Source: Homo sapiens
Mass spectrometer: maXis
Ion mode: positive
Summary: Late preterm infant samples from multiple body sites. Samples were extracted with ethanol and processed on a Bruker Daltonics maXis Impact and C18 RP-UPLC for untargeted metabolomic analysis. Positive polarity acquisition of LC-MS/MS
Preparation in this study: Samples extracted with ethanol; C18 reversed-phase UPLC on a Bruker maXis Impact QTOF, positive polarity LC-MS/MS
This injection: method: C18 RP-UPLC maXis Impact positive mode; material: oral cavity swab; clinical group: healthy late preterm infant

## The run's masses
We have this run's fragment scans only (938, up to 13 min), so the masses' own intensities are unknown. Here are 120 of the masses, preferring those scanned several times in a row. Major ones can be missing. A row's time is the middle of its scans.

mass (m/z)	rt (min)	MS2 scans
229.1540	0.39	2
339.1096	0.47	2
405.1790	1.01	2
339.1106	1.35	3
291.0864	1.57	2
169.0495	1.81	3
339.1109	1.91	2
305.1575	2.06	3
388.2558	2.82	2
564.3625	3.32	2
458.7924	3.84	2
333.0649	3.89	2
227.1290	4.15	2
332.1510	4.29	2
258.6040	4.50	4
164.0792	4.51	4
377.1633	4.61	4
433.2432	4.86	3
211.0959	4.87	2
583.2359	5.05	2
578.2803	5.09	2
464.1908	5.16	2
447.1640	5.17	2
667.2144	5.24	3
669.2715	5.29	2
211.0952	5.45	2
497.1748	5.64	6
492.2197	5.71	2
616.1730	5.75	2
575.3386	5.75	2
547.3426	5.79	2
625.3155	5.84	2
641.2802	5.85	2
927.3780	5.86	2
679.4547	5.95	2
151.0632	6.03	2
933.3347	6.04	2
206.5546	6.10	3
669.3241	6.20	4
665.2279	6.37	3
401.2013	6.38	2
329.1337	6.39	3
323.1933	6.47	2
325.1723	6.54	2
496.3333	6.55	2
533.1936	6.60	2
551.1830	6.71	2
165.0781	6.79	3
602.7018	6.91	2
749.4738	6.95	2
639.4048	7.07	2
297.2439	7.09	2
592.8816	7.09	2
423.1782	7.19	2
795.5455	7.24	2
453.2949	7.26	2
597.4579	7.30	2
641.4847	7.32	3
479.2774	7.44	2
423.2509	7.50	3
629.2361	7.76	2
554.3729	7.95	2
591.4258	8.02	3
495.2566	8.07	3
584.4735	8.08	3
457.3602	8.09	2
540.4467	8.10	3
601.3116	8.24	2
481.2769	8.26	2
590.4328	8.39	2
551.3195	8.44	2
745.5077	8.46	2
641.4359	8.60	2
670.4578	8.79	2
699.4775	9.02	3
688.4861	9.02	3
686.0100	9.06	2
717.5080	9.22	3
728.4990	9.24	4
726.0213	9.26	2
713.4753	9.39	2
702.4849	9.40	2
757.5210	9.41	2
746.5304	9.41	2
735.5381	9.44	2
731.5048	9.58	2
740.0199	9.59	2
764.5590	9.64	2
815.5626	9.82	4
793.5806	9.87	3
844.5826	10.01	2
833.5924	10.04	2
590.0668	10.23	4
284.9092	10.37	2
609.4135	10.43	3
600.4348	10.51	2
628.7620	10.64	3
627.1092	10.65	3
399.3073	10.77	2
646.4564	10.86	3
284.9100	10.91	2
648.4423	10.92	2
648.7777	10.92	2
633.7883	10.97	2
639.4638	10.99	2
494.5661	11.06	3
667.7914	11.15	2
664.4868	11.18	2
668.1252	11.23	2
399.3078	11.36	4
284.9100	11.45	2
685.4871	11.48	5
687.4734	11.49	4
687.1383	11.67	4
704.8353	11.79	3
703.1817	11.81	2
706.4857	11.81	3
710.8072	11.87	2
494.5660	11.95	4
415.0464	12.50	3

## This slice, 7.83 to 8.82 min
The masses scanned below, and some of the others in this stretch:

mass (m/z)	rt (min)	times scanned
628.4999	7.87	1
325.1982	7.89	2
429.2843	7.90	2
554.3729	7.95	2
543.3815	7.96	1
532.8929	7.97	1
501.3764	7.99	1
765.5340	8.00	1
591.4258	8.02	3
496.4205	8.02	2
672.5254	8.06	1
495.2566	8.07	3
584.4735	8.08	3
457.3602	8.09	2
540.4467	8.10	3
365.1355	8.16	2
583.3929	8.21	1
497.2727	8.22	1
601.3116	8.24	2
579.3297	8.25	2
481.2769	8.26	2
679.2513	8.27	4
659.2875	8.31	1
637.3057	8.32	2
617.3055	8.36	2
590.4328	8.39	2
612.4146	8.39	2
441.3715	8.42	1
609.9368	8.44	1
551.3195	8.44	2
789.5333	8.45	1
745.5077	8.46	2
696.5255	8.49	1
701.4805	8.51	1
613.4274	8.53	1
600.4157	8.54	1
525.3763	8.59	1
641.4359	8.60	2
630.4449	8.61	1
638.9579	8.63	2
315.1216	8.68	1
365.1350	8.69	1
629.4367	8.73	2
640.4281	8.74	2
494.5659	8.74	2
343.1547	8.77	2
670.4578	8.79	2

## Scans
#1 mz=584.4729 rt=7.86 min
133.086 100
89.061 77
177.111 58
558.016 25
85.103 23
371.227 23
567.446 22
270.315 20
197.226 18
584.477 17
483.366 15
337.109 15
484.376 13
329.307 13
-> The ion is C30H66NO9+. (p = 0.99). Class: Organooxygen compounds.
Annotated peaks:
- 85.103 C6H13+
- 89.061 C4H9O2+
- 133.086 C6H13O3+
- 177.111 C8H17O4+
- 197.226 C14H29+
- 270.315 C18H40N+
- 371.227 C16H35O9+
- 567.446 C30H63O9+ (loss of NH3)
- 584.477 precursor

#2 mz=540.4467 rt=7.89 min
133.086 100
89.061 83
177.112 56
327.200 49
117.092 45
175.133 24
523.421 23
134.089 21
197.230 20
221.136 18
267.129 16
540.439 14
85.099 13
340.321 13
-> Tentatively CCCCCCCCCCCCCCOCCOCCOCCOCCOCCOCCOCCO or a related isomer (C28H58O8, [M+NH4]+). (p = 0.66).
Annotated peaks:
- 117.092 C6H13O2+
- 175.133 C9H19O3+
- 327.200 C14H31O8+
- 523.421 C28H59O8+ (loss of NH3)

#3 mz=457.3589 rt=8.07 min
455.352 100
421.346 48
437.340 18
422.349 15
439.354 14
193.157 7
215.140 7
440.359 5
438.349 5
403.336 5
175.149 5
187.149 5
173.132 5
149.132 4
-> Ion formula probably C30H47O3+. The selected precursor is its M+2 isotope peak. (p = 0.84)

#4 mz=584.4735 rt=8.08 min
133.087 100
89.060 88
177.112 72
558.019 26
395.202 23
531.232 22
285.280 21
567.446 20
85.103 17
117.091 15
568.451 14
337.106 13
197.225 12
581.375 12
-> C30H66NO9+; most likely C30H62O9 as [M+NH4]+. No structure assigned. (p = 0.96). Class: Organooxygen compounds.
Chance of each structure for C30H62O9 [M+NH4]+:
- CCCCCCCCCCCCCCOCCOCCOCCOCCOCCOCCOCCOCCO (49%)
- not listed (51%)
Annotated peaks:
- 85.103 C6H13+
- 89.060 C4H9O2+
- 117.091 C6H13O2+
- 133.087 C6H13O3+
- 177.112 C8H17O4+
- 197.225 C14H29+
- 285.280 C18H37O2+
- 567.446 C30H63O9+ (loss of NH3)

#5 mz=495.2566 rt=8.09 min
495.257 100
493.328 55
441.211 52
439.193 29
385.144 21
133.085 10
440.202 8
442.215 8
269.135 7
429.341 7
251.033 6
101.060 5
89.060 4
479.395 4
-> Neutral losses: C4H8 to 439.193. By mass alone: 89.060 C4H9O2+.

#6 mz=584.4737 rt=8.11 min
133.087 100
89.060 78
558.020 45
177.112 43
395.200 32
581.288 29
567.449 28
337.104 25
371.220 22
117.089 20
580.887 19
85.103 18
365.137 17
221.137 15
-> Tentatively CCCCCCCCCCCCCCOCCOCCOCCOCCOCCOCCOCCOCCO or a related isomer (C30H62O9, [M+NH4]+). This scan alone may not settle the call. (p = 0.53).
Annotated peaks:
- 89.060 C4H9O2+
- 117.089 C6H13O2+
- 133.087 C6H13O3+
- 177.112 C8H17O4+
- 221.137 C10H21O5+
- 567.449 C30H63O9+ (loss of NH3)

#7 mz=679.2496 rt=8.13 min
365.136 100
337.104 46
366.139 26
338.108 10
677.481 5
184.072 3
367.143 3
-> Formula candidates: C29H43O18+ 0.09.

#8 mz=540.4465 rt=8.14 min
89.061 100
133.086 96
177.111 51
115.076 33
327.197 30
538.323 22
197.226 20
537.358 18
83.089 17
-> Tentatively CCCCCCCCCCCCCCOCCOCCOCCOCCOCCOCCOCCO or a related isomer (C28H58O8, [M+NH4]+). (p = 0.57). Class: Organooxygen compounds.
Annotated peaks:
- 115.076 C6H11O2+
- 197.226 C14H29+

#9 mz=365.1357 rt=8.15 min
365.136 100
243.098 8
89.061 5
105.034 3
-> Ion formula probably C20H22NaO5+. (p = 0.52).
Annotated peaks:
- 105.034 C7H5O+
- 243.098 C13H16NaO3+ (loss of C7H6O2)
- 365.136 precursor

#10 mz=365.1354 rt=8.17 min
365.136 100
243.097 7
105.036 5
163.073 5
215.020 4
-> C20H22NaO5+; most likely C20H22O5 as [M+Na]+. No structure assigned. (p = 0.88). Class: Benzene and substituted derivatives. This scan alone may not settle the call.
Chance of each structure for C20H22O5 [M+Na]+:
- Di(propylene glycol) dibenzoate, CC(COCC(C)OC(=O)c1ccccc1)OC(=O)c1ccccc1 (18%)
- 2-(2-benzoyloxypropoxy)propyl benzoate, CC(COC(=O)c1ccccc1)OCC(C)OC(=O)c1ccccc1 (14%)
- 1-(1-benzoyloxypropoxy)propyl benzoate, CCC(OC(=O)c1ccccc1)OC(CC)OC(=O)c1ccccc1 (6%)
- 3-(3-benzoyloxypropoxy)propyl benzoate, O=C(OCCCOCCCOC(=O)c1ccccc1)c1ccccc1 (3%)
- not listed (59%)
Annotated peaks:
- 163.073 C8H12NaO2+
- 243.097 C13H16NaO3+ (loss of C7H6O2)
- 365.136 precursor

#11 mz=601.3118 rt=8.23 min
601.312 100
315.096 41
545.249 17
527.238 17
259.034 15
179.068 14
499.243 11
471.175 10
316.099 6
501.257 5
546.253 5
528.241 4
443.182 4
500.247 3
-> C28H51NaO10P+; most likely C28H51O10P as [M+Na]+. No structure assigned. This scan alone may not settle the call. (p = 0.79).
Annotated peaks:
- 179.068 C8H12NaO3+
- 443.182 C19H33NaO8P+ (loss of C9H18O2)
- 471.175 C20H33NaO9P+ (loss of C8H18O)
- 527.238 C24H41NaO9P+ (loss of C4H10O)
- 545.249 C24H43NaO10P+ (loss of C4H8)
- 601.312 precursor

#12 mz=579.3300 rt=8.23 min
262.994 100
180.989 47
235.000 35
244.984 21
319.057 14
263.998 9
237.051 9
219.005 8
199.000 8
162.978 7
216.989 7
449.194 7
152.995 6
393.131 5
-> Elutes with scan 11, and together they fit one molecule, C28H51O10P, as [M+Na]+ there and [M+H]+ here. That would make the ion C28H52O10P+.
Chance of each structure for C28H51O10P [M+H]+:
- CCCCOC(=O)CC(C(=O)OCCCC)P(=O)(OCCCC)C(CC(=O)OCCCC)C(=O)OCCCC (in silico) (13%)
- not listed (87%)
Annotated peaks:
- 152.995 C3H6O5P+
- 162.978 C4H4O5P+
- 180.989 C4H6O6P+
- 199.000 C4H8O7P+
- 216.989 C7H6O6P+
- 219.005 C7H8O6P+
- 235.000 C7H8O7P+
- 237.051 C8H14O6P+
- 244.984 C8H6O7P+
- 262.994 C8H8O8P+
- 393.131 C16H26O9P+ (loss of C12H26O)
- 449.194 C20H34O9P+ (loss of C8H18O)

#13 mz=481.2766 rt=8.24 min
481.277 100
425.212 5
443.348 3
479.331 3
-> The ion is C24H42NaO8+. Another ion of the same compound would help confirm this.

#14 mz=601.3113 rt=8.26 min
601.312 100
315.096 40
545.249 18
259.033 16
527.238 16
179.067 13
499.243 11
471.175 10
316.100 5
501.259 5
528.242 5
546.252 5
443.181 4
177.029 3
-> C28H51NaO10P+; most likely C28H51O10P as [M+Na]+. No structure assigned. (p = 0.85).
Annotated peaks:
- 177.029 C4H11NaO4P+
- 179.067 C8H12NaO3+
- 443.181 C19H33NaO8P+ (loss of C9H18O2)
- 471.175 C20H33NaO9P+ (loss of C8H18O)
- 527.238 C24H41NaO9P+ (loss of C4H10O)
- 545.249 C24H43NaO10P+ (loss of C4H8)
- 601.312 precursor

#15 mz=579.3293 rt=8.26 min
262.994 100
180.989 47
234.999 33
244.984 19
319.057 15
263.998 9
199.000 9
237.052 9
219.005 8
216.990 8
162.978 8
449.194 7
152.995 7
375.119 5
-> Comes out with scan 11, and together they fit one molecule, C28H51O10P, as [M+Na]+ there and [M+H]+ here. The ion is then C28H52O10P+.
Annotated peaks:
- 152.995 C3H6O5P+
- 162.978 C4H4O5P+
- 180.989 C4H6O6P+
- 199.000 C4H8O7P+
- 216.990 C7H6O6P+
- 219.005 C7H8O6P+
- 234.999 C7H8O7P+
- 237.052 C8H14O6P+
- 244.984 C8H6O7P+
- 262.994 C8H8O8P+
- 449.194 C20H34O9P+ (loss of C8H18O)

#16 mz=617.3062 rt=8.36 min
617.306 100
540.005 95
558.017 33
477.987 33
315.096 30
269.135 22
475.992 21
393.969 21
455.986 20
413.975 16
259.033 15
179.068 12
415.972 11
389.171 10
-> Ion formula probably C28H51NaO11P+. Some main peaks are unassigned, so the spectrum may be mixed.

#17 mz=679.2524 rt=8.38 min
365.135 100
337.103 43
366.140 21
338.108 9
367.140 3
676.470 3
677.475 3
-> Formula candidates: C40H39O10+ 0.21.

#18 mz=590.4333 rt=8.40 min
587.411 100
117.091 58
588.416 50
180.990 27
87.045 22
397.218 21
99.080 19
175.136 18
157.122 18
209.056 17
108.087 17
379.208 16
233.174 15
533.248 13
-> By mass alone: 87.045 C4H7O2+.

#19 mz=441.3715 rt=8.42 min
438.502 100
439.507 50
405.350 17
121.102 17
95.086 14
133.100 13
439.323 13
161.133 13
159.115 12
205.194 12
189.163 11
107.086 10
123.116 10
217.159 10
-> C30H49O2+; most likely C30H48O2 as [M+H]+. No structure assigned. Some main peaks are unassigned, so the spectrum may be mixed.

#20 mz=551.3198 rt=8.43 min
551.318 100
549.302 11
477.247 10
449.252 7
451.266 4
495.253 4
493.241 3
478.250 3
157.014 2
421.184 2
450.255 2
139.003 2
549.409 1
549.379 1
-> Ion formula probably C28H48NaO9+. Another ion of the same compound would help confirm this. (p = 0.66).
Annotated peaks:
- 157.014 C6H5O5+
- 421.184 C20H30NaO8+ (loss of C8H18O)
- 477.247 C24H38NaO8+ (loss of C4H10O)
- 493.241 C24H38NaO9+ (loss of C4H10)
- 495.253 C24H40NaO9+ (loss of C4H8)
- 551.318 precursor

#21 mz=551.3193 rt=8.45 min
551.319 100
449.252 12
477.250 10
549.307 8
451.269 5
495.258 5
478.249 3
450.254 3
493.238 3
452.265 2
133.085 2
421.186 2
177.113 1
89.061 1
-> Ion formula probably C28H48NaO9+. Another ion of the same compound would help confirm this. (p = 0.65).
Annotated peaks:
- 89.061 C4H9O2+
- 133.085 C6H13O3+
- 177.113 C8H17O4+
- 421.186 C20H30NaO8+ (loss of C8H18O)
- 477.250 C24H38NaO8+ (loss of C4H10O)
- 493.238 C24H38NaO9+ (loss of C4H10)
- 495.258 C24H40NaO9+ (loss of C4H8)
- 551.319 precursor

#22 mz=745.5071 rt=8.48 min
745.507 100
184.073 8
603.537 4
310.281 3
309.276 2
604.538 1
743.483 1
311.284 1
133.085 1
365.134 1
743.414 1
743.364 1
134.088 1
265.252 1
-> Formula candidates: C38H75NaO10P+ 0.13.

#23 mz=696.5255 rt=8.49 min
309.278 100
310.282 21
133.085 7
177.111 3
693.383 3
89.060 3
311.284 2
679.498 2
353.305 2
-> Tentatively CCCCCCCCC=CCCCCCCCC(=O)OCCOCCOCCOCCOCCOCCOCCOCCOCCO or a related isomer (C36H70O11, [M+NH4]+). (p = 0.56).
Annotated peaks:
- 133.085 C6H13O3+
- 309.278 C20H37O2+

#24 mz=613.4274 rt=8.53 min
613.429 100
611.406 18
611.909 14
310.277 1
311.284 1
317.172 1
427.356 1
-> The ion is C32H62NaO9+. Another ion of the same compound would help confirm this.

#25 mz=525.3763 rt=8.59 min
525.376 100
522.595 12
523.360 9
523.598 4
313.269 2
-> C28H54NaO7+; most likely C28H54O7 as [M+Na]+. No structure assigned.

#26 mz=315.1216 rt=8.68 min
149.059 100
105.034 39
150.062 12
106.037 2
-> Likely Diethylene glycol dibenzoate, O=C(OCCOCCOC(=O)c1ccccc1)c1ccccc1 (C18H18O5, [M+H]+). This scan alone may not settle the call. (p = 0.78).
Chance of each structure for C18H18O5 [M+H]+:
- Diethylene glycol dibenzoate, O=C(OCCOCCOC(=O)c1ccccc1)c1ccccc1 (78%)
- not listed (22%)
Annotated peaks:
- 105.034 C7H5O+ benzoyl
- 149.059 C9H9O2+ (*CCOC(=O)c1ccccc1)

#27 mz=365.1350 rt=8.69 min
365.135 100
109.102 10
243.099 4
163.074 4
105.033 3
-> Tentatively Di(propylene glycol) dibenzoate, CC(COCC(C)OC(=O)c1ccccc1)OC(=O)c1ccccc1 (C20H22O5, [M+Na]+). (p = 0.52).
Chance of each structure for C20H22O5 [M+Na]+:
- Di(propylene glycol) dibenzoate, CC(COCC(C)OC(=O)c1ccccc1)OC(=O)c1ccccc1 (52%)
- not listed (48%)
Annotated peaks:
- 105.033 C7H5O+
- 109.102 C8H13+
- 243.099 C13H16NaO3+ (loss of C7H6O2)
- 365.135 precursor

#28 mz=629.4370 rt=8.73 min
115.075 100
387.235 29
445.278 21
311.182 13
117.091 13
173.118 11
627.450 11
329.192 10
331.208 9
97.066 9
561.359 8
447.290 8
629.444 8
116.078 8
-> Ion formula probably C36H62NaO7+. This scan alone may not settle the call. (p = 0.59).
Annotated peaks:
- 97.066 C6H9O+
- 115.075 C6H11O2+
- 117.091 C6H13O2+
- 173.118 C9H17O3+
- 629.444 precursor

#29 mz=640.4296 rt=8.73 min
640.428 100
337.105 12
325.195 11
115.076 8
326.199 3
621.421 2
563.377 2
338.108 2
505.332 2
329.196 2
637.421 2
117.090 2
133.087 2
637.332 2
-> Formula candidates: C35H63NO7P+ 0.10.

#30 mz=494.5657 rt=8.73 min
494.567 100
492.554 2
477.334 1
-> The ion is C34H72N+.

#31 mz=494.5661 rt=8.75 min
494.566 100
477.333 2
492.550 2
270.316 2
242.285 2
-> The ion is C34H72N+.

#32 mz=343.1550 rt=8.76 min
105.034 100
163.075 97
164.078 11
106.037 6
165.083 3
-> Tentatively Di(propylene glycol) dibenzoate, CC(COCC(C)OC(=O)c1ccccc1)OC(=O)c1ccccc1 (C20H22O5, [M+H]+). (p = 0.61). Class: Benzene and substituted derivatives.
Chance of each structure for C20H22O5 [M+H]+:
- Di(propylene glycol) dibenzoate, CC(COCC(C)OC(=O)c1ccccc1)OC(=O)c1ccccc1 (61%)
- 2-(2-benzoyloxypropoxy)propyl benzoate, CC(COC(=O)c1ccccc1)OCC(C)OC(=O)c1ccccc1 (11%)
- 3-(3-benzoyloxypropoxy)propyl benzoate, O=C(OCCCOCCCOC(=O)c1ccccc1)c1ccccc1 (10%)
- 2-(1-benzoyloxypropan-2-yloxy)propyl benzoate, CC(COC(=O)c1ccccc1)OC(C)COC(=O)c1ccccc1 (9%)
- not listed (9%)
Annotated peaks:
- 105.034 C7H5O+
- 163.075 C10H11O2+ (loss of C10H12O3)

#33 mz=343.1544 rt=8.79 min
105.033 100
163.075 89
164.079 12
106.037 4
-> Tentatively Di(propylene glycol) dibenzoate, CC(COCC(C)OC(=O)c1ccccc1)OC(=O)c1ccccc1 (C20H22O5, [M+H]+). (p = 0.61). Class: Benzene and substituted derivatives.
Chance of each structure for C20H22O5 [M+H]+:
- Di(propylene glycol) dibenzoate, CC(COCC(C)OC(=O)c1ccccc1)OC(=O)c1ccccc1 (61%)
- 2-(2-benzoyloxypropoxy)propyl benzoate, CC(COC(=O)c1ccccc1)OCC(C)OC(=O)c1ccccc1 (11%)
- 3-(3-benzoyloxypropoxy)propyl benzoate, O=C(OCCCOCCCOC(=O)c1ccccc1)c1ccccc1 (10%)
- 2-(1-benzoyloxypropan-2-yloxy)propyl benzoate, CC(COC(=O)c1ccccc1)OC(C)COC(=O)c1ccccc1 (9%)
- not listed (9%)
Annotated peaks:
- 105.033 C7H5O+
- 163.075 C10H11O2+ (loss of C10H12O3)

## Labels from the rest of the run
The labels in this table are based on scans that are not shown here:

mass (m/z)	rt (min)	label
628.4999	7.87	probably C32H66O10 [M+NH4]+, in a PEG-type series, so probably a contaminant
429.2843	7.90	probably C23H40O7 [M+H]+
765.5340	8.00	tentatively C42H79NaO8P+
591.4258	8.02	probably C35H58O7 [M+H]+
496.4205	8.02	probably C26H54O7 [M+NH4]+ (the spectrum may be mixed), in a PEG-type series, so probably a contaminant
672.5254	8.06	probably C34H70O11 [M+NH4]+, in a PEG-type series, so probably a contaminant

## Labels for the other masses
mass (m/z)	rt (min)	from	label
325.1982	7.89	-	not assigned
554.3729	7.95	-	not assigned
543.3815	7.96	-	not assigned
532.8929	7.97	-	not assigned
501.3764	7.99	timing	probably [M+Na]+ of the molecule that gives 496.4205 (C26H54O7), in a PEG-type series, so probably a contaminant
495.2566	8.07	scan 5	not assigned
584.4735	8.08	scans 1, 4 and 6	tentatively CCCCCCCCCCCCCCOCCOCCOCCOCCOCCOCCOCCOCCO or an isomer, C30H62O9 [M+NH4]+, usually a lab contaminant
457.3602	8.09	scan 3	perhaps an isotope peak of C30H47O3+
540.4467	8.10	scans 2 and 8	tentatively CCCCCCCCCCCCCCOCCOCCOCCOCCOCCOCCOCCO or an isomer, C28H58O8 [M+NH4]+, usually a lab contaminant
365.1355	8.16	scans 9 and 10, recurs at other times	probably C20H22O5 [M+Na]+ (perhaps background, or a peak's tail)
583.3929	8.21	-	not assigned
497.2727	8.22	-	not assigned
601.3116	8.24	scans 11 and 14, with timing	probably [M+Na]+ of the molecule that gives 579.3297 (C28H51O10P)
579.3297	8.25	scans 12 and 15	probably C28H51O10P [M+H]+
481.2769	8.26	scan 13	probably C24H42NaO8+
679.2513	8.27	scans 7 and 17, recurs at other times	not assigned (perhaps background, or a peak's tail)
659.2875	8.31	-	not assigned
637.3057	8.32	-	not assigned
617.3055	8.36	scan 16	tentatively C28H51NaO11P+ (the spectrum may be mixed)
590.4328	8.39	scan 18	not assigned
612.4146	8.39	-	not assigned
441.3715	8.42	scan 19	probably C30H48O2 [M+H]+ (the spectrum may be mixed)
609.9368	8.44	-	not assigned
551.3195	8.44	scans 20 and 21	tentatively C28H48NaO9+
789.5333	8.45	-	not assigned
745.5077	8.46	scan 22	not assigned
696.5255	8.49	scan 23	tentatively CCCCCCCCC=CCCCCCCCC(=O)OCCOCCOCCOCCOCCOCCOCCOCCOCCO or an isomer, C36H70O11 [M+NH4]+, usually a lab contaminant
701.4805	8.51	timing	probably [M+Na]+ of the molecule that gives 696.5255 (C36H70O11), usually a lab contaminant
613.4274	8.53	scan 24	probably C32H62NaO9+
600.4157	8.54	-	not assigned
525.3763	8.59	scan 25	probably C28H54O7 [M+Na]+
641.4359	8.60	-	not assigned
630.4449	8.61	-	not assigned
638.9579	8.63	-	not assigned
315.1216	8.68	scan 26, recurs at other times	likely Diethylene glycol dibenzoate, C18H18O5 [M+H]+, usually a lab contaminant (perhaps background, or a peak's tail)
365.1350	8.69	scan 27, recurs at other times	tentatively Di(propylene glycol) dibenzoate, C20H22O5 [M+Na]+, usually a lab contaminant (perhaps background, or a peak's tail)
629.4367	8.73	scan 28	tentatively C36H62NaO7+
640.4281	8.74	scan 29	not assigned
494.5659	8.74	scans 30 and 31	probably C34H72N+
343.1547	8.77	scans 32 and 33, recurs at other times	tentatively Di(propylene glycol) dibenzoate, C20H22O5 [M+H]+, usually a lab contaminant (perhaps background, or a peak's tail)
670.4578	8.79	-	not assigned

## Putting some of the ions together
- At 8.02 min, 2 masses probably come from one molecule, C26H54O7, in a PEG-type series, so probably a contaminant: 496.4205 [M+NH4]+ and 501.3764 [M+Na]+.
- At 8.25 min, 2 masses probably come from one molecule, C28H51O10P: 579.3297 [M+H]+ and 601.3116 [M+Na]+.
- At 8.49 min, 2 masses probably come from one molecule, tentatively CCCCCCCCC=CCCCCCCCC(=O)OCCOCCOCCOCCOCCOCCOCCOCCOCCO or an isomer (C36H70O11), usually a lab contaminant: 696.5255 [M+NH4]+ and 701.4805 [M+Na]+.